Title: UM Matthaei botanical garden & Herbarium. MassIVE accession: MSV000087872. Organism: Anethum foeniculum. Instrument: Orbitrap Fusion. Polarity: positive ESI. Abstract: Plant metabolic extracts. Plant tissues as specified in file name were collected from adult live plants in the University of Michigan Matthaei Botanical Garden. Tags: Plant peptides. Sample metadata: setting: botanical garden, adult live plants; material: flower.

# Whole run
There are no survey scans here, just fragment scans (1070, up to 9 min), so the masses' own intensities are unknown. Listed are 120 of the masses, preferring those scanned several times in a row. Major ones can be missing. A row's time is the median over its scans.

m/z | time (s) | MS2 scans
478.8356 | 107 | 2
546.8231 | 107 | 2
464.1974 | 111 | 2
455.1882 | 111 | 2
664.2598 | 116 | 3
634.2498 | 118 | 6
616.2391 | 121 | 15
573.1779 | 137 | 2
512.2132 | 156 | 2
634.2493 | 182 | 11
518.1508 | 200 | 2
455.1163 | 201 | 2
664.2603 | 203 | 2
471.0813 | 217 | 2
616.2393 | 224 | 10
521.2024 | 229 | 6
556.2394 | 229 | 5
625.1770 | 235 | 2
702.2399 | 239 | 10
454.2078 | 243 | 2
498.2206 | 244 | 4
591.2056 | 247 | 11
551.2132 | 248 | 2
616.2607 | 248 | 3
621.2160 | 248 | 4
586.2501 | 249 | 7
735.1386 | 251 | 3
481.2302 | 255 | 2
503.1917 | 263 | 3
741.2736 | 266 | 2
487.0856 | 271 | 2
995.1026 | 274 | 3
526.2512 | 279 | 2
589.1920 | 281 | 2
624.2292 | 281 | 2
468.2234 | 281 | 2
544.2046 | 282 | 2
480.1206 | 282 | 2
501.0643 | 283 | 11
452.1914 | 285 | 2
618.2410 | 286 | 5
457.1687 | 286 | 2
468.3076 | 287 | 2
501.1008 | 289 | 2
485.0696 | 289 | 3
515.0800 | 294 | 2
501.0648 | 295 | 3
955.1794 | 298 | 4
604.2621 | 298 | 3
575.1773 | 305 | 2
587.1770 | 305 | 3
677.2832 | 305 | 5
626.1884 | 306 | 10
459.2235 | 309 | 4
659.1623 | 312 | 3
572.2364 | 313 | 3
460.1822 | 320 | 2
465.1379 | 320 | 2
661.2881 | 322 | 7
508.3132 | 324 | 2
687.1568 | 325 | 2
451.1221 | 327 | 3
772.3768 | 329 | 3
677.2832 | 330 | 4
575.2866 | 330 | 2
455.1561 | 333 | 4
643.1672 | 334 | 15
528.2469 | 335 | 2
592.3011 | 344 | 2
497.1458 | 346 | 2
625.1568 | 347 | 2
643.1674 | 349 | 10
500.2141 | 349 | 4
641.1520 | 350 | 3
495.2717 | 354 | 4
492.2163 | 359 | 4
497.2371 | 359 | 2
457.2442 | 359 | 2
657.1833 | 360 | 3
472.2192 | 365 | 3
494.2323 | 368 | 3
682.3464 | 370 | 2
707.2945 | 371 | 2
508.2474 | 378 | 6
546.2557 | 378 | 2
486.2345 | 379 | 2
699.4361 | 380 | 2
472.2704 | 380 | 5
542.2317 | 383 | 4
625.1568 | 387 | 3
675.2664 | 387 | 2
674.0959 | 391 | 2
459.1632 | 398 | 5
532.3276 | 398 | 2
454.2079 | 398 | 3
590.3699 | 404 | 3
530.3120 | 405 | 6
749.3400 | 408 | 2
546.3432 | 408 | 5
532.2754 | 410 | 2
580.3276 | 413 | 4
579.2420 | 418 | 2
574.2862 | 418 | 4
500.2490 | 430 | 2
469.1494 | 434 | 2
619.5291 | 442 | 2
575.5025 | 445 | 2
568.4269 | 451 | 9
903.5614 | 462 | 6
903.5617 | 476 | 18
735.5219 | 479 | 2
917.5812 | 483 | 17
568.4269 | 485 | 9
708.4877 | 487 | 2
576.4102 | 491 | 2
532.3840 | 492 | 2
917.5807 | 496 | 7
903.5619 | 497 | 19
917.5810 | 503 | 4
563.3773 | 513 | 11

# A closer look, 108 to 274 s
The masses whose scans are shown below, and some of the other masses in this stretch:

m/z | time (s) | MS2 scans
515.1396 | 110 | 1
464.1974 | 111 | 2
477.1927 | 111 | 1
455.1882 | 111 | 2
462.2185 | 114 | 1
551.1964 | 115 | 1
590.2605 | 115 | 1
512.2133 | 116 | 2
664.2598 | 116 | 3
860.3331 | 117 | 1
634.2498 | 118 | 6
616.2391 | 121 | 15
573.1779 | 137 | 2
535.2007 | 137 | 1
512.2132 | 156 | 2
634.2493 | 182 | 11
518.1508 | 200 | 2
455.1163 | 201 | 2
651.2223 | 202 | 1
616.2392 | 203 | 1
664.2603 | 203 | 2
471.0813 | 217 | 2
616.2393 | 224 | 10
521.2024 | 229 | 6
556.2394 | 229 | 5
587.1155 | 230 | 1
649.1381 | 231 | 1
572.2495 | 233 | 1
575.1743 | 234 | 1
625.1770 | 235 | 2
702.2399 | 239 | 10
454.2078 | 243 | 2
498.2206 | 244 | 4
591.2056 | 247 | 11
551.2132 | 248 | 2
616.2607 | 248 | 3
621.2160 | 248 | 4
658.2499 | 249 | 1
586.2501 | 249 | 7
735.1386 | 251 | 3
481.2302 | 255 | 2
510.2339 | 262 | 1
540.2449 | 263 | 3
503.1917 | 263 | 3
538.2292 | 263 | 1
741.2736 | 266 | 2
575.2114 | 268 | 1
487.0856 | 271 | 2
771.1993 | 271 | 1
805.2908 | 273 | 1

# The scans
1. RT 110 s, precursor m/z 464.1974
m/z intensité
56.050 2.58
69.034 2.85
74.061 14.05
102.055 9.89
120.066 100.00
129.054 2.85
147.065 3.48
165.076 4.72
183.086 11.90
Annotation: Candidate ion formulas, none certain: C16H34NO14+ 0.89. If C16H34NO14+: fragment formulas: 183.086 C6H15O6+, 165.076 C6H13O5+.

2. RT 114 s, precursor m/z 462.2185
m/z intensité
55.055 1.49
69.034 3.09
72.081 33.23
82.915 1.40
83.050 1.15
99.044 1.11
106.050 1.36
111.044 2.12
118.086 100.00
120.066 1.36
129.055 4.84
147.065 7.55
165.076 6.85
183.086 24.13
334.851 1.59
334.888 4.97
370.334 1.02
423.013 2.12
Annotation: Candidate ion formulas, none certain: C17H36NO13+ 0.82. If C17H36NO13+: assigned product ions: 183.086 C6H15O6+, 165.076 C6H13O5+, 147.065 C6H11O4+, 129.055 C6H9O3+.

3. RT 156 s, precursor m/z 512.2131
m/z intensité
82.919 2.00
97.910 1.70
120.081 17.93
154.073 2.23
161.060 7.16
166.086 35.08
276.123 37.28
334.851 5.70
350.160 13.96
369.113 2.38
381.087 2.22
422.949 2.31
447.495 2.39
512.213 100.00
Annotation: Ion formula probably C24H34NO11+.
Peak formulas, by exact mass:
- m/z 120.081 C8H10N+
- m/z 161.060 C10H9O2+
- m/z 166.086 C9H12NO2+
- m/z 276.123 C15H18NO4+
- m/z 350.160 C18H24NO6+ (C6H10O5 lost)
- m/z 512.213 C24H34NO11+ (precursor)

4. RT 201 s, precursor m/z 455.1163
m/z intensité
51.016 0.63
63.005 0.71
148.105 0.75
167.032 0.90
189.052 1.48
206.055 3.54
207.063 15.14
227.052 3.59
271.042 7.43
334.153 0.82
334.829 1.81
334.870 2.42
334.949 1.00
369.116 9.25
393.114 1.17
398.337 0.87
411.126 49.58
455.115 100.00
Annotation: Ion C18H24NaO12+, likely [M+Na]+ of C18H24O12; structure open.
Chance of each structure for C18H24O12 [M+Na]+:
- COc1cc(CO)cc(OC)c1OC1OC(COC(=O)CC(=O)O)C(O)C(O)C1O (in silico) 0.19
- other 0.81
Peak formulas, by exact mass:
- m/z 207.063 C9H12NaO4+
- m/z 227.052 C8H12NaO6+
- m/z 271.042 C9H12NaO8+ (C9H12O4 lost)
- m/z 369.116 C15H22NaO9+ (C3H2O3 lost)
- m/z 411.126 C17H24NaO10+ (CO2 lost)
- m/z 455.115 C18H24NaO12+ (precursor)

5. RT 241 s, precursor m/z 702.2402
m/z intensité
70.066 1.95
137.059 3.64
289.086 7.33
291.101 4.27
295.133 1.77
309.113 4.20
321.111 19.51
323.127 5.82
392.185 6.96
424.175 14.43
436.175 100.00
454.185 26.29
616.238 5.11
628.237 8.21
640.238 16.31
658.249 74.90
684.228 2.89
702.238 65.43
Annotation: Ion formula probably C34H40NO15+.
Peak formulas, by exact mass:
- m/z 289.086 C19H13O3+
- m/z 291.101 C19H15O3+
- m/z 309.113 C19H17O4+
- m/z 321.111 C20H17O4+
- m/z 323.127 C20H19O4+
- m/z 392.185 C24H26NO4+
- m/z 424.175 C24H26NO6+
- m/z 436.175 C25H26NO6+
- m/z 454.185 C25H28NO7+
- m/z 616.238 C31H38NO12+ (C3H2O3 lost)
- m/z 640.238 C33H38NO12+ (CH2O3 lost)
- m/z 658.249 C33H40NO13+ (CO2 lost)
- m/z 702.238 C34H40NO15+ (precursor)

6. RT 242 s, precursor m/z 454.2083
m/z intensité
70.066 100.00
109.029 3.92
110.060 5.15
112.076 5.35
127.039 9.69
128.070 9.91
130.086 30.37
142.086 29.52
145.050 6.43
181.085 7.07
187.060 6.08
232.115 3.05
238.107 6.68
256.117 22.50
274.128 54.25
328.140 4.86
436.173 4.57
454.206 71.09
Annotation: Candidate ion formulas, none certain: C22H32NO9+ 0.37. Low-mass fragments fit 127.039 C6H7O3+, 112.076 C6H10NO+, 110.060 C6H8NO+, 70.066 C4H8N+. Possible markers: 70.066 (proline immonium).

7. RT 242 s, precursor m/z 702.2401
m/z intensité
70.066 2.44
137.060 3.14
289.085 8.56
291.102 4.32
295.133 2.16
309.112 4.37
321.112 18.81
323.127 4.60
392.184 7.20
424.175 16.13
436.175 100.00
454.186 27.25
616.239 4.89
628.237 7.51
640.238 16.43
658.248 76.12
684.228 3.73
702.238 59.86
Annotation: Ion formula probably C34H40NO15+.
Peak formulas, by exact mass:
- m/z 289.085 C19H13O3+
- m/z 291.102 C19H15O3+
- m/z 309.112 C19H17O4+
- m/z 321.112 C20H17O4+
- m/z 323.127 C20H19O4+
- m/z 424.175 C24H26NO6+
- m/z 436.175 C25H26NO6+
- m/z 454.186 C25H28NO7+
- m/z 616.239 C31H38NO12+ (C3H2O3 lost)
- m/z 640.238 C33H38NO12+ (CH2O3 lost)
- m/z 658.248 C33H40NO13+ (CO2 lost)
- m/z 702.238 C34H40NO15+ (precursor)

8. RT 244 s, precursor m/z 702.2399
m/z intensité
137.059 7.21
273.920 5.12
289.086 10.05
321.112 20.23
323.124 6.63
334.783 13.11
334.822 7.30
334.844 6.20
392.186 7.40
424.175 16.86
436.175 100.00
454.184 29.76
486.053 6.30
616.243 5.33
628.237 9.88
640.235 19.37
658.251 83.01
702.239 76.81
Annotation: Ion formula probably C34H40NO15+.
Peak formulas, by exact mass:
- m/z 137.059 C8H9O2+
- m/z 289.086 C19H13O3+
- m/z 321.112 C20H17O4+
- m/z 392.186 C24H26NO4+
- m/z 424.175 C24H26NO6+
- m/z 436.175 C25H26NO6+
- m/z 486.053 C18H16NO15+
- m/z 658.251 C33H40NO13+ (CO2 lost)
- m/z 702.239 C34H40NO15+ (precursor)

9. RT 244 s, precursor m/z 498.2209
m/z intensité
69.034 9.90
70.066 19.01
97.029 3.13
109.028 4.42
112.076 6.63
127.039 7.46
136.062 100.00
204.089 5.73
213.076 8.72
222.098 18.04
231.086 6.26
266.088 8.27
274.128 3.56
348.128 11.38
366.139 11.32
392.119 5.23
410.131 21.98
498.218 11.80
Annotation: Low-mass fragments fit 127.039 C6H7O3+, 112.076 C6H10NO+, 70.066 C4H8N+, 69.034 C4H5O+. Possible markers: 70.066 (proline immonium).

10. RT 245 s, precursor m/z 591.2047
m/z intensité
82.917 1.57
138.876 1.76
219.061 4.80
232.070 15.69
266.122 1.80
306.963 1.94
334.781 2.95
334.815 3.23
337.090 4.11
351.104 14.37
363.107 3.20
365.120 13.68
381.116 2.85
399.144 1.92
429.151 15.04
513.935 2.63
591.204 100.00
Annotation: [M+Na]+ of C27H36O13; a weak lead is Citrusin B, COc1cc(C(O)C(CO)Oc2c(OC)cc(C=CCO)cc2OC)ccc1OC1OC(CO)C(O)C(O)C1O or something close to it.
Peak formulas, by exact mass:
- m/z 232.070 C11H13NaO4+•
- m/z 351.104 C15H20NaO8+
- m/z 365.120 C16H22NaO8+
- m/z 381.116 C16H22NaO9+
- m/z 429.151 C21H26NaO8+ (C6H10O5 lost)
- m/z 591.204 C27H36NaO13+ (precursor)

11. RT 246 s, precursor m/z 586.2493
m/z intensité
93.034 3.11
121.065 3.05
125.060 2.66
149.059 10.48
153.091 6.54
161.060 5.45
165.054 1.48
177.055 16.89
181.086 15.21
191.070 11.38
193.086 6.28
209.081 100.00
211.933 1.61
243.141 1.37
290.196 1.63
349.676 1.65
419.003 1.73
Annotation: Appears at about the same time as scan 10, and together they fit one molecule, C27H36O13, as [M+Na]+ there and [M+NH4]+ here. [M+NH4]+ of C27H36O13; a weak lead is Citrusin B, COc1cc(C(O)C(CO)Oc2c(OC)cc(C=CCO)cc2OC)ccc1OC1OC(CO)C(O)C(O)C1O or something close to it.
Chance of each structure for C27H36O13 [M+NH4]+:
- Citrusin B, COc1cc(C(O)C(CO)Oc2c(OC)cc(C=CCO)cc2OC)ccc1OC1OC(CO)C(O)C(O)C1O 0.30
- Guaiacylglycerol beta-sinapyl ether 7-O-glucoside, COc1cc(C(OC2OC(CO)C(O)C(O)C2O)C(CO)Oc2c(OC)cc(C=CCO)cc2OC)ccc1O 0.11
- COc1cc(C(O)C(CO)Oc2c(OC)cc(C=CCOC3OC(CO)C(O)C(O)C3O)cc2OC)ccc1O 0.03
- other 0.56
Peak formulas, by exact mass:
- m/z 149.059 C9H9O2+
- m/z 153.091 C9H13O2+
- m/z 161.060 C10H9O2+
- m/z 177.055 C10H9O3+
- m/z 181.086 C10H13O3+
- m/z 191.070 C11H11O3+
- m/z 193.086 C11H13O3+
- m/z 209.081 C11H13O4+

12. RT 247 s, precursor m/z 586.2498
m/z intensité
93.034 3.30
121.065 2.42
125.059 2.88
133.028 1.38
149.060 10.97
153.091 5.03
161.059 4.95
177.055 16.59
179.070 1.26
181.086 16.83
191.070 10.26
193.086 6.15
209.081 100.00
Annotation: Comes out with scan 10, and the two masses fit one molecule, C27H36O13, as [M+Na]+ there and [M+NH4]+ here. [M+NH4]+ of C27H36O13; a weak lead is Citrusin B, COc1cc(C(O)C(CO)Oc2c(OC)cc(C=CCO)cc2OC)ccc1OC1OC(CO)C(O)C(O)C1O or something close to it.
Chance of each structure for C27H36O13 [M+NH4]+:
- Citrusin B, COc1cc(C(O)C(CO)Oc2c(OC)cc(C=CCO)cc2OC)ccc1OC1OC(CO)C(O)C(O)C1O 0.30
- Guaiacylglycerol beta-sinapyl ether 7-O-glucoside, COc1cc(C(OC2OC(CO)C(O)C(O)C2O)C(CO)Oc2c(OC)cc(C=CCO)cc2OC)ccc1O 0.11
- COc1cc(C(O)C(CO)Oc2c(OC)cc(C=CCOC3OC(CO)C(O)C(O)C3O)cc2OC)ccc1O 0.03
- other 0.56
Peak formulas, by exact mass:
- m/z 149.060 C9H9O2+
- m/z 153.091 C9H13O2+
- m/z 161.059 C10H9O2+
- m/z 177.055 C10H9O3+
- m/z 181.086 C10H13O3+
- m/z 191.070 C11H11O3+
- m/z 193.086 C11H13O3+
- m/z 209.081 C11H13O4+

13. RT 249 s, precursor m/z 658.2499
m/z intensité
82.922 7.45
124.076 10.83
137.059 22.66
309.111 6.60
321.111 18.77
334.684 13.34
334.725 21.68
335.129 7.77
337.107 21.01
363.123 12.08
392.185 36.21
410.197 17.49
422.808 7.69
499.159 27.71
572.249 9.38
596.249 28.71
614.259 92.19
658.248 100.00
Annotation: Candidate ion formulas, none certain: C33H40NO13+ 0.40. Neutral losses: CO2 to 614.259, C3H2O3 to 572.249.

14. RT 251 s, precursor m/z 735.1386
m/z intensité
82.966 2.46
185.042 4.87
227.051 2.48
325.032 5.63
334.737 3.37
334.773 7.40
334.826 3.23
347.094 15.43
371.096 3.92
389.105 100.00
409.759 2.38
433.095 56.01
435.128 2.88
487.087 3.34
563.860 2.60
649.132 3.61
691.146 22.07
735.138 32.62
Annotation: Ion C30H32NaO20+, likely [M+Na]+ of C30H32O20; structure open. Class: Flavonoids.
Chance of each structure for C30H32O20 [M+Na]+:
- O=C(O)CC(=O)OCC1OC(OC2C(Oc3c(-c4ccc(O)c(O)c4)oc4cc(O)cc(O)c4c3=O)OC(CO)C(O)C2O)C(O)C(O)C1O (in silico) 0.06
- O=C(O)CC(=O)OCC1OC(Oc2c(-c3ccc(O)c(O)c3)oc3cc(O)cc(O)c3c2=O)C(OC2OC(CO)C(O)C(O)C2O)C(O)C1O (in silico) 0.04
- other 0.90
Peak formulas, by exact mass:
- m/z 185.042 C6H10NaO5+
- m/z 325.032 C15H10NaO7+
- m/z 347.094 C12H20NaO10+
- m/z 389.105 C14H22NaO11+
- m/z 433.095 C15H22NaO13+
- m/z 691.146 C29H32NaO18+ (CO2 lost)
- m/z 735.138 C30H32NaO20+ (precursor)

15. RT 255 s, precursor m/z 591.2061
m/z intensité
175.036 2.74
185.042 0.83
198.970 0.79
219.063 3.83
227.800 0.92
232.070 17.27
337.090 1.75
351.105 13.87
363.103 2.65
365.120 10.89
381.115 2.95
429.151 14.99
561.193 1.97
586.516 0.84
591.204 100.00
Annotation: [M+Na]+ of C27H36O13; a weak lead is Citrusin B, COc1cc(C(O)C(CO)Oc2c(OC)cc(C=CCO)cc2OC)ccc1OC1OC(CO)C(O)C(O)C1O or something close to it. Class: Lignan glycosides.
Peak formulas, by exact mass:
- m/z 175.036 C8H8NaO3+
- m/z 185.042 C6H10NaO5+
- m/z 219.063 C10H12NaO4+
- m/z 232.070 C11H13NaO4+•
- m/z 337.090 C14H18NaO8+
- m/z 351.105 C15H20NaO8+
- m/z 365.120 C16H22NaO8+
- m/z 381.115 C16H22NaO9+
- m/z 429.151 C21H26NaO8+ (C6H10O5 lost)
- m/z 561.193 C26H34NaO12+ (CH2O lost)
- m/z 591.204 C27H36NaO13+ (precursor)

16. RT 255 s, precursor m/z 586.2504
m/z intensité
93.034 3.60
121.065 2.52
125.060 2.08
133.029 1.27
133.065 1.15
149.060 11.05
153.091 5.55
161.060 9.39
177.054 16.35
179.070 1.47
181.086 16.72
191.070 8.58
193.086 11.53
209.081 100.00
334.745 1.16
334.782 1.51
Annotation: Comes out with scan 10, and together they fit one molecule, C27H36O13, as [M+Na]+ there and [M+NH4]+ here. [M+NH4]+ of C27H36O13; a weak lead is Citrusin B, COc1cc(C(O)C(CO)Oc2c(OC)cc(C=CCO)cc2OC)ccc1OC1OC(CO)C(O)C(O)C1O or something close to it.
Chance of each structure for C27H36O13 [M+NH4]+:
- Citrusin B, COc1cc(C(O)C(CO)Oc2c(OC)cc(C=CCO)cc2OC)ccc1OC1OC(CO)C(O)C(O)C1O 0.30
- Guaiacylglycerol beta-sinapyl ether 7-O-glucoside, COc1cc(C(OC2OC(CO)C(O)C(O)C2O)C(CO)Oc2c(OC)cc(C=CCO)cc2OC)ccc1O 0.11
- COc1cc(C(O)C(CO)Oc2c(OC)cc(C=CCOC3OC(CO)C(O)C(O)C3O)cc2OC)ccc1O 0.03
- other 0.56
Peak formulas, by exact mass:
- m/z 149.060 C9H9O2+
- m/z 153.091 C9H13O2+
- m/z 161.060 C10H9O2+
- m/z 177.054 C10H9O3+
- m/z 181.086 C10H13O3+
- m/z 191.070 C11H11O3+
- m/z 193.086 C11H13O3+
- m/z 209.081 C11H13O4+

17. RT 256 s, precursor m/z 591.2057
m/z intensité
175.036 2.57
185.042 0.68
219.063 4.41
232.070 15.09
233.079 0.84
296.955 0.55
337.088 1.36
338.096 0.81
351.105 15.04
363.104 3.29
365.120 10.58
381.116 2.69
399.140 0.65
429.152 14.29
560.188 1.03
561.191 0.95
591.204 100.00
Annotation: [M+Na]+ of C27H36O13; a weak lead is Citrusin B, COc1cc(C(O)C(CO)Oc2c(OC)cc(C=CCO)cc2OC)ccc1OC1OC(CO)C(O)C(O)C1O or something close to it. Class: Lignan glycosides.
Peak formulas, by exact mass:
- m/z 175.036 C8H8NaO3+
- m/z 185.042 C6H10NaO5+
- m/z 219.063 C10H12NaO4+
- m/z 232.070 C11H13NaO4+•
- m/z 233.079 C11H14NaO4+
- m/z 337.088 C14H18NaO8+
- m/z 351.105 C15H20NaO8+
- m/z 363.104 C16H20NaO8+
- m/z 365.120 C16H22NaO8+
- m/z 381.116 C16H22NaO9+
- m/z 399.140 C20H24NaO7+ (C7H12O6 lost)
- m/z 429.152 C21H26NaO8+ (C6H10O5 lost)
- m/z 591.204 C27H36NaO13+ (precursor)

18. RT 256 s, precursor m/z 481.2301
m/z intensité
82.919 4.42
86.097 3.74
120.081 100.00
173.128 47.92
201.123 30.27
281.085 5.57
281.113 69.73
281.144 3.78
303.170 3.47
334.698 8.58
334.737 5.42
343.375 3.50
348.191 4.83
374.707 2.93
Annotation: Ion C22H33N4O8+, likely [M+H]+ of C22H32N4O8; structure open. Class: Polypeptides.
Chance of each structure for C22H32N4O8 [M+H]+:
- CC(C)CC(NC(=O)C(N)CO)C(=O)NC(Cc1ccccc1)C(=O)NC(CC(=O)O)C(=O)O (in silico) 0.15
- CCC(C)C(NC(=O)C(N)CO)C(=O)NC(Cc1ccccc1)C(=O)NC(CC(=O)O)C(=O)O (in silico) 0.06
- other 0.79
Peak formulas, by exact mass:
- m/z 120.081 C8H10N+
- m/z 173.128 C8H17N2O2+
- m/z 201.123 C9H17N2O3+
- m/z 281.113 C13H17N2O5+
- m/z 348.191 C18H26N3O4+ (C4H7NO4 lost)

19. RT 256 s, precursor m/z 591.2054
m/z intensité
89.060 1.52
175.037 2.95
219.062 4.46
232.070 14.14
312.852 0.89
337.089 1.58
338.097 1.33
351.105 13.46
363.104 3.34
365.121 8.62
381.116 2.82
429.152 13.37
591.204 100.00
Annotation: [M+Na]+ of C27H36O13; a weak lead is Citrusin B, COc1cc(C(O)C(CO)Oc2c(OC)cc(C=CCO)cc2OC)ccc1OC1OC(CO)C(O)C(O)C1O or something close to it. Class: Lignan glycosides.
Peak formulas, by exact mass:
- m/z 89.060 C4H9O2+
- m/z 175.037 C8H8NaO3+
- m/z 219.062 C10H12NaO4+
- m/z 232.070 C11H13NaO4+•
- m/z 337.089 C14H18NaO8+
- m/z 351.105 C15H20NaO8+
- m/z 363.104 C16H20NaO8+
- m/z 365.121 C16H22NaO8+
- m/z 381.116 C16H22NaO9+
- m/z 429.152 C21H26NaO8+ (C6H10O5 lost)
- m/z 591.204 C27H36NaO13+ (precursor)

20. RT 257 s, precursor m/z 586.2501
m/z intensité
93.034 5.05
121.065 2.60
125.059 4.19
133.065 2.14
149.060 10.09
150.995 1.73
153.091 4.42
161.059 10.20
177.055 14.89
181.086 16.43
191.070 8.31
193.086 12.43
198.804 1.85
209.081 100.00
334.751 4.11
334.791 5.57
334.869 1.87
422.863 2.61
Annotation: Appears at about the same time as scan 10, and together they fit one molecule, C27H36O13, as [M+Na]+ there and [M+NH4]+ here. [M+NH4]+ of C27H36O13; a weak lead is Citrusin B, COc1cc(C(O)C(CO)Oc2c(OC)cc(C=CCO)cc2OC)ccc1OC1OC(CO)C(O)C(O)C1O or something close to it.
Chance of each structure for C27H36O13 [M+NH4]+:
- Citrusin B, COc1cc(C(O)C(CO)Oc2c(OC)cc(C=CCO)cc2OC)ccc1OC1OC(CO)C(O)C(O)C1O 0.30
- Guaiacylglycerol beta-sinapyl ether 7-O-glucoside, COc1cc(C(OC2OC(CO)C(O)C(O)C2O)C(CO)Oc2c(OC)cc(C=CCO)cc2OC)ccc1O 0.11
- COc1cc(C(O)C(CO)Oc2c(OC)cc(C=CCOC3OC(CO)C(O)C(O)C3O)cc2OC)ccc1O 0.03
- other 0.56
Peak formulas, by exact mass:
- m/z 93.034 C6H5O+
- m/z 125.059 C7H9O2+
- m/z 149.060 C9H9O2+
- m/z 153.091 C9H13O2+
- m/z 161.059 C10H9O2+
- m/z 177.055 C10H9O3+
- m/z 181.086 C10H13O3+
- m/z 191.070 C11H11O3+
- m/z 193.086 C11H13O3+
- m/z 209.081 C11H13O4+

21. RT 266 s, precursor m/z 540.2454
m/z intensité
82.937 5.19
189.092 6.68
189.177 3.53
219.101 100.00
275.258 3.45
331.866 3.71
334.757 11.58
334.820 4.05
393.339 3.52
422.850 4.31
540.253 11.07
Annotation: [M+NH4]+ of C26H34O11; a weak lead is Isolariciresinol 9-O-glucoside, COc1cc(C2c3cc(O)c(OC)cc3CC(COC3OC(CO)C(O)C(O)C3O)C2CO)ccc1O or something close to it.
Chance of each structure for C26H34O11 [M+NH4]+:
- Isolariciresinol 9-O-glucoside, COc1cc(C2c3cc(O)c(OC)cc3CC(COC3OC(CO)C(O)C(O)C3O)C2CO)ccc1O 0.14
- Isolariciresinol 9'-O-glucoside, COc1cc(C2c3cc(O)c(OC)cc3CC(CO)C2COC2OC(CO)C(O)C(O)C2O)ccc1O 0.06
- other 0.80
Peak formulas, by exact mass:
- m/z 189.092 C12H13O2+
- m/z 219.101 C13H15O3+

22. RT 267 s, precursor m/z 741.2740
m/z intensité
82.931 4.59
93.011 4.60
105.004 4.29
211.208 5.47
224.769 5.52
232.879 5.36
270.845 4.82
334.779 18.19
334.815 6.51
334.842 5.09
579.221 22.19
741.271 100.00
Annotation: Ion formula probably C36H46NaO15+. Another ion of the same compound would help confirm this.

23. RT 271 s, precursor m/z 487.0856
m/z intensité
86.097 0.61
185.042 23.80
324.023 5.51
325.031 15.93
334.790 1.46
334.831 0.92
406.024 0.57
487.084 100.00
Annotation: [M+Na]+ of C21H20O12; a weak lead is Hyperoside, O=c1c(OC2OC(CO)C(O)C(O)C2O)c(-c2ccc(O)c(O)c2)oc2cc(O)cc(O)c12 or something close to it. Class: Flavonoids.
Peak formulas, by exact mass:
- m/z 185.042 C6H10NaO5+
- m/z 324.023 C15H9NaO7+•
- m/z 325.031 C15H10NaO7+ (C6H10O5 lost)
- m/z 487.084 C21H20NaO12+ (precursor)

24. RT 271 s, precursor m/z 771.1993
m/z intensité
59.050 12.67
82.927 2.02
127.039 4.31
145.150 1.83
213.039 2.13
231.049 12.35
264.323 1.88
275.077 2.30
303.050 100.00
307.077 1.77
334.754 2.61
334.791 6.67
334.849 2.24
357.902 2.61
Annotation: Ion formula probably C33H39O21+.
Chance of each structure for C33H38O21 [M+H]+:
- CC(O)(CC(=O)O)CC(=O)OCC1OC(Oc2cc3oc(-c4ccc(O)c(O)c4)cc(=O)c3c(O)c2OC2OC(CO)C(O)C(O)C2O)C(O)C(O)C1O 0.17
- other 0.83
Peak formulas, by exact mass:
- m/z 59.050 C3H7O+
- m/z 127.039 C6H7O3+
- m/z 231.049 C9H11O7+
- m/z 303.050 C15H11O7+

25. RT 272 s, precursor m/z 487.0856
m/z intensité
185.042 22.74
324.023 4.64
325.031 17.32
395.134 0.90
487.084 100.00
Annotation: [M+Na]+ of C21H20O12; a weak lead is Hyperoside, O=c1c(OC2OC(CO)C(O)C(O)C2O)c(-c2ccc(O)c(O)c2)oc2cc(O)cc(O)c12 or something close to it. Class: Flavonoids.
Peak formulas, by exact mass:
- m/z 185.042 C6H10NaO5+
- m/z 324.023 C15H9NaO7+•
- m/z 325.031 C15H10NaO7+ (C6H10O5 lost)
- m/z 487.084 C21H20NaO12+ (precursor)

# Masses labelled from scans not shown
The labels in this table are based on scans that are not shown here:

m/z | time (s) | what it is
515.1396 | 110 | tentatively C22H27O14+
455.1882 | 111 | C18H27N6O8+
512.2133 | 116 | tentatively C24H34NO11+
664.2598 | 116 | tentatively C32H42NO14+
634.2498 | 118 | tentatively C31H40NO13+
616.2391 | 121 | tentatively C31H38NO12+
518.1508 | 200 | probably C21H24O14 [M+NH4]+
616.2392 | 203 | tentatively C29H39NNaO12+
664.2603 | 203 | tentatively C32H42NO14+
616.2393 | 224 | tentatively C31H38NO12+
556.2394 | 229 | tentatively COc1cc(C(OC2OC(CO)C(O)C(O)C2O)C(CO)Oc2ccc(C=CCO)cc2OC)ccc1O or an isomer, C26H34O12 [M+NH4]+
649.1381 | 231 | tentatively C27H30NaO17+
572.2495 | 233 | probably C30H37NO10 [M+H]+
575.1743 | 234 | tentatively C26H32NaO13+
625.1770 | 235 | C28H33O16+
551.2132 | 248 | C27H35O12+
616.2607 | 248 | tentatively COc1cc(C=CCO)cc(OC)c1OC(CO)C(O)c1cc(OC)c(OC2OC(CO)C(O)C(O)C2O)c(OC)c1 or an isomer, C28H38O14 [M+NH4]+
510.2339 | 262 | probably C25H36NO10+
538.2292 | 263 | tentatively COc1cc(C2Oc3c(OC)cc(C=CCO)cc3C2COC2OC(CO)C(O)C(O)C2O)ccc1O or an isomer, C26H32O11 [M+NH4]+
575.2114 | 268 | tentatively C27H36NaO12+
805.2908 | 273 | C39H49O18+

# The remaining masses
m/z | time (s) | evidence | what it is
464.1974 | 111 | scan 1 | unlabelled
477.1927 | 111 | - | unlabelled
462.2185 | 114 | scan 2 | unlabelled
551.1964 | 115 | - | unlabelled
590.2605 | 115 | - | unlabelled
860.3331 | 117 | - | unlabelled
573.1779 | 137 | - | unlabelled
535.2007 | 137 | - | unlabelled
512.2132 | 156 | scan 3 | tentatively C24H34NO11+
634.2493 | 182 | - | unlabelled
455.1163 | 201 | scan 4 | probably C18H24O12 [M+Na]+
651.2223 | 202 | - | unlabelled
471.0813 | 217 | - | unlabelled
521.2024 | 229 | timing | probably [M+H-H2O]+ of the molecule that gives 556.2394 (C26H34O12)
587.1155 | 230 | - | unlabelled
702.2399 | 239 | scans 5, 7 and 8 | tentatively C34H40NO15+
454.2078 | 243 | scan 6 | unlabelled
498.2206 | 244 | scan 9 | unlabelled
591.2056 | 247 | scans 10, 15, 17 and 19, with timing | probably [M+Na]+ of the molecule that gives 586.2501 (tentatively Citrusin B or an isomer)
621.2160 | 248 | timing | probably [M+Na]+ of the molecule that gives 616.2607 (C28H38O14)
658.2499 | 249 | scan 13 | unlabelled
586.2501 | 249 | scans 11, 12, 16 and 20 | tentatively Citrusin B or an isomer, C27H36O13 [M+NH4]+
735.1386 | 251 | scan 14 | probably C30H32O20 [M+Na]+
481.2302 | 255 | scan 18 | probably C22H32N4O8 [M+H]+
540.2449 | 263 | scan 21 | tentatively Isolariciresinol 9-O-glucoside or an isomer, C26H34O11 [M+NH4]+
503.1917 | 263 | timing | probably [M+H-H2O]+ of the molecule that gives 538.2292 (C26H32O11)
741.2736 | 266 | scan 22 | tentatively C36H46NaO15+
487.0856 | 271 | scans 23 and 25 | tentatively Hyperoside or an isomer, C21H20O12 [M+Na]+
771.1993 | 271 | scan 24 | tentatively C33H39O21+

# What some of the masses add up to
- At 229 s, 2 masses probably come from one molecule, tentatively COc1cc(C(OC2OC(CO)C(O)C(O)C2O)C(CO)Oc2ccc(C=CCO)cc2OC)ccc1O or an isomer (C26H34O12): 556.2394 [M+NH4]+ and 521.2024 [M+H-H2O]+.
- At 248 s, 2 masses probably come from one molecule, tentatively COc1cc(C=CCO)cc(OC)c1OC(CO)C(O)c1cc(OC)c(OC2OC(CO)C(O)C(O)C2O)c(OC)c1 or an isomer (C28H38O14): 616.2607 [M+NH4]+ and 621.2160 [M+Na]+.
- At 249 s, 2 masses probably come from one molecule, tentatively Citrusin B or an isomer (C27H36O13): 586.2501 [M+NH4]+ and 591.2056 [M+Na]+.
- At 263 s, 2 masses probably come from one molecule, tentatively COc1cc(C2Oc3c(OC)cc(C=CCO)cc3C2COC2OC(CO)C(O)C(O)C2O)ccc1O or an isomer (C26H32O11): 538.2292 [M+NH4]+ and 503.1917 [M+H-H2O]+.